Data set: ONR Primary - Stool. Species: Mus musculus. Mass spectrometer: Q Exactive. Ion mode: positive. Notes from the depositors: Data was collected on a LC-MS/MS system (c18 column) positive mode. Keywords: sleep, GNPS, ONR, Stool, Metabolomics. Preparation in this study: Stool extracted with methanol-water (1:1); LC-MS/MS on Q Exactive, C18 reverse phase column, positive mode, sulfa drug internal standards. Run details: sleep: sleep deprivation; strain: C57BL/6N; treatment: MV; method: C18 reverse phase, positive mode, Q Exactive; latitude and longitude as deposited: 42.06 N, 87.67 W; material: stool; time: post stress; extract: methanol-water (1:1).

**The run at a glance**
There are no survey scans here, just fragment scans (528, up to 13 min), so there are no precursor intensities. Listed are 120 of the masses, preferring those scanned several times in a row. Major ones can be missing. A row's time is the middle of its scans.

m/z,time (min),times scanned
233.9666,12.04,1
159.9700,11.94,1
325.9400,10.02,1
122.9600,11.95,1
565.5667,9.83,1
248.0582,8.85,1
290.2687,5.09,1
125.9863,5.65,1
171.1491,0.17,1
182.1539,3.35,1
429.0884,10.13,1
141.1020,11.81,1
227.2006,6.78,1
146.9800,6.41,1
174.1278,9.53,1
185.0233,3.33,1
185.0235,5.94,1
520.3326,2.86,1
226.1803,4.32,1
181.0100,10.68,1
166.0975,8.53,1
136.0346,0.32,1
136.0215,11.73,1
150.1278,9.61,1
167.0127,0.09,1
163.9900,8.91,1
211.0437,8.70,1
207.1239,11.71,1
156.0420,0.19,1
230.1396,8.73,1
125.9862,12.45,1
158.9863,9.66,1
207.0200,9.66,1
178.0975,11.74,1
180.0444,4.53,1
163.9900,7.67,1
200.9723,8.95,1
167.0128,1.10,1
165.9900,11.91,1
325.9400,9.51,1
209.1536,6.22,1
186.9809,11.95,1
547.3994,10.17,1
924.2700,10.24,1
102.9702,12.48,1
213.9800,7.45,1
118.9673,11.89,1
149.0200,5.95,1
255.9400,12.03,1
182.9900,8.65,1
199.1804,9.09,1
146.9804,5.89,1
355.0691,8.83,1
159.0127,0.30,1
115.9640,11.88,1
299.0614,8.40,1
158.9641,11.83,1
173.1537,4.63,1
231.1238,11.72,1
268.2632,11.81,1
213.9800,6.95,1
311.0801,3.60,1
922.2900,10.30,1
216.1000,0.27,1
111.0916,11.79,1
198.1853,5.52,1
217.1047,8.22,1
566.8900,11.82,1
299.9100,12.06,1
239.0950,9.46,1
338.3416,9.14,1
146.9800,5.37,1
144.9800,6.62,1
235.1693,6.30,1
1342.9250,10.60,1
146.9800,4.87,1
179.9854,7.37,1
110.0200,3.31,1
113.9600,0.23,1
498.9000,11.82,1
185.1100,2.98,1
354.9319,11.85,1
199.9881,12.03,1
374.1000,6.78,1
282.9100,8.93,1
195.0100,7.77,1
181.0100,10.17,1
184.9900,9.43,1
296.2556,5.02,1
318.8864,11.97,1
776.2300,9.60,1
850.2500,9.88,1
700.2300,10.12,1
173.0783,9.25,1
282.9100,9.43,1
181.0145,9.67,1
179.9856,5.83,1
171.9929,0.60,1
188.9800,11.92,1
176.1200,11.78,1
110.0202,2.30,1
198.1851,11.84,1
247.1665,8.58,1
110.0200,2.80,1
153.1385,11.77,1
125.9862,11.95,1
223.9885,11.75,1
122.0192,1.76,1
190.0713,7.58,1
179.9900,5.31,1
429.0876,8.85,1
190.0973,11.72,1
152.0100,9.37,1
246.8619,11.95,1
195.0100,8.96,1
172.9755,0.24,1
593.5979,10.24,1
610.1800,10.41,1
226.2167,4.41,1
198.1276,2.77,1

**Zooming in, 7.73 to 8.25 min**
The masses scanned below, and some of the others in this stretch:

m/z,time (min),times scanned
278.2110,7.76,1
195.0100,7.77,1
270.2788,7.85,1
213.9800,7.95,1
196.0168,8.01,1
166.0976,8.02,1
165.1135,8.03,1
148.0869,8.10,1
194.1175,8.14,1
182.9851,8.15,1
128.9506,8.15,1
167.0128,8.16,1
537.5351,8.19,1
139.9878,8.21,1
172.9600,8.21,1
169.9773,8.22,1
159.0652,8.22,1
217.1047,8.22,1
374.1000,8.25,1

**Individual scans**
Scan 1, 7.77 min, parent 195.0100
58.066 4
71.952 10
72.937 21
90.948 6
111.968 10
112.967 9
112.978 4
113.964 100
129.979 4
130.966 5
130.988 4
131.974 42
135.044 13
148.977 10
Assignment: Likely inorganic or metal-containing ion.

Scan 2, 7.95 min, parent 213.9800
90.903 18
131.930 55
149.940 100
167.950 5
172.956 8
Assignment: Likely inorganic or metal-containing ion.

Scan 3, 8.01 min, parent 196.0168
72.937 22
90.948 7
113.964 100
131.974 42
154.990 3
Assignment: Likely inorganic or metal-containing ion.

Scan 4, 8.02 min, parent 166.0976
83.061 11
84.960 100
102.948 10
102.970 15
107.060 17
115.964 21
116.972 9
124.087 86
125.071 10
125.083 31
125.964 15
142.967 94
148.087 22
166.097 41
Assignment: C8H12N3O+; most likely C8H11N3O as [M+H]+. No structure assigned. Some main peaks are unassigned, so the spectrum may be mixed.

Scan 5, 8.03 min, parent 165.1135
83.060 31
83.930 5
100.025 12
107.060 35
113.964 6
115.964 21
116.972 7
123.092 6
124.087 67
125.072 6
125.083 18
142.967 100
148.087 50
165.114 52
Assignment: Tentative composition C8H13N4+.
Peak formulas, by exact mass: 83.060: C4H7N2+ (C4H6N2 lost); 107.060: C6H7N2+ (C2H6N2 lost); 123.092: C7H11N2+ (CH2N2 lost); 124.087: C6H10N3+ (C2H3N lost); 125.083: C5H9N4+ (C3H4 lost); 148.087: C8H10N3+ (NH3 lost); 165.114: C8H13N4+ precursor

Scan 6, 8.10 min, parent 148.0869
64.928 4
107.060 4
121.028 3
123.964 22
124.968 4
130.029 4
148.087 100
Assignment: Tentative composition C8H10N3+. This scan alone may not settle the call.

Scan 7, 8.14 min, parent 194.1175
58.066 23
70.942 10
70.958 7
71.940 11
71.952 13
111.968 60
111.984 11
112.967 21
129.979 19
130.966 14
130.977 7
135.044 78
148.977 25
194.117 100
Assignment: Tentatively (4-carboxyphenyl)methyl-trimethylazanium, C[N+](C)(C)Cc1ccc(C(=O)O)cc1 (C11H16NO2, [M]+).

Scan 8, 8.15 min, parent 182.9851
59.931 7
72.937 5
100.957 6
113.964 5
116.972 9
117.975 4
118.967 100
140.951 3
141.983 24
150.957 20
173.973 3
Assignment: Likely inorganic or metal-containing ion.

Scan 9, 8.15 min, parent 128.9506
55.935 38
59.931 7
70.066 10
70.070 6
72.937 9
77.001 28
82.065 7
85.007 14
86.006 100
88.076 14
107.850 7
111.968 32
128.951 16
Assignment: Likely inorganic or metal-containing ion. This scan alone may not settle the call.

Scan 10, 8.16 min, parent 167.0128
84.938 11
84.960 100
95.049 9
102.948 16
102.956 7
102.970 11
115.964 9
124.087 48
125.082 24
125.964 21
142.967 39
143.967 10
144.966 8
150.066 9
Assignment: Likely inorganic or metal-containing ion. This scan alone may not settle the call.

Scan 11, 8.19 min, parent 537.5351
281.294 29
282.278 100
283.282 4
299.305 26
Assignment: Tentatively N-[2-(hexadecanoylamino)ethyl]hexadecanamide, CCCCCCCCCCCCCCCC(=O)NCCNC(=O)CCCCCCCCCCCCCCC or a related isomer (C34H68N2O2, [M+H]+).
Peak formulas, by exact mass: 281.294: C18H37N2+; 282.278: C18H36NO+; 299.305: C18H39N2O+

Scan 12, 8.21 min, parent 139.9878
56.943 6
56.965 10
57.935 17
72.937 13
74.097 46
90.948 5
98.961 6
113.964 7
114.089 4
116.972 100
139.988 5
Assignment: Likely inorganic or metal-containing ion. This scan alone may not settle the call.

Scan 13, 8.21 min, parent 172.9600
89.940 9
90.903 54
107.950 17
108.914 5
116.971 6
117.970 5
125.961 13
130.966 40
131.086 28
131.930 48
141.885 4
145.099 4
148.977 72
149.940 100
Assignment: Likely inorganic or metal-containing ion.

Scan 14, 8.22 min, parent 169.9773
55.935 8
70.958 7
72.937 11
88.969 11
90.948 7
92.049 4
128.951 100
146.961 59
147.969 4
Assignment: Likely inorganic or metal-containing ion.

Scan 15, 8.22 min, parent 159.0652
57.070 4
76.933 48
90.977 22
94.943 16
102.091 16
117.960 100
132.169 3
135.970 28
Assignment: Likely inorganic or metal-containing ion.

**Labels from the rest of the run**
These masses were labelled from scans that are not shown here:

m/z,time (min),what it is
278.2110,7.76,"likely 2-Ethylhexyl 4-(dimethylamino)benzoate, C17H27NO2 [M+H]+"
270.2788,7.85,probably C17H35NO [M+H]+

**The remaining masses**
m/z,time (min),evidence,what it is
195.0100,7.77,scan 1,probably an inorganic or metal-containing ion
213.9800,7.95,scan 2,probably an inorganic or metal-containing ion
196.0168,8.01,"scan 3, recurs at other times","probably an inorganic or metal-containing ion (perhaps background, or a peak's tail)"
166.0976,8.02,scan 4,probably C8H11N3O [M+H]+ (the spectrum may be mixed)
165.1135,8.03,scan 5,tentatively C8H13N4+
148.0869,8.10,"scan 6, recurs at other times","tentatively C8H10N3+ (perhaps background, or a peak's tail)"
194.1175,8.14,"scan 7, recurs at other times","tentatively (4-carboxyphenyl)methyl-trimethylazanium, C11H16NO2 [M]+, usually a lab contaminant (perhaps background, or a peak's tail)"
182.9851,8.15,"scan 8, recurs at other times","probably an inorganic or metal-containing ion (perhaps background, or a peak's tail)"
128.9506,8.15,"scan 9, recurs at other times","probably an inorganic or metal-containing ion (perhaps background, or a peak's tail)"
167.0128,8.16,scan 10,probably an inorganic or metal-containing ion
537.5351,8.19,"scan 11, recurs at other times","tentatively N-[2-(hexadecanoylamino)ethyl]hexadecanamide or an isomer, C34H68N2O2 [M+H]+, usually a lab contaminant (perhaps background, or a peak's tail)"
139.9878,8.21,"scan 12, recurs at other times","probably an inorganic or metal-containing ion (perhaps background, or a peak's tail)"
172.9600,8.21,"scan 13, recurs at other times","probably an inorganic or metal-containing ion (perhaps background, or a peak's tail)"
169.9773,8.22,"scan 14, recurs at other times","probably an inorganic or metal-containing ion (perhaps background, or a peak's tail)"
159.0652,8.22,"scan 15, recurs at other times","probably an inorganic or metal-containing ion (perhaps background, or a peak's tail)"
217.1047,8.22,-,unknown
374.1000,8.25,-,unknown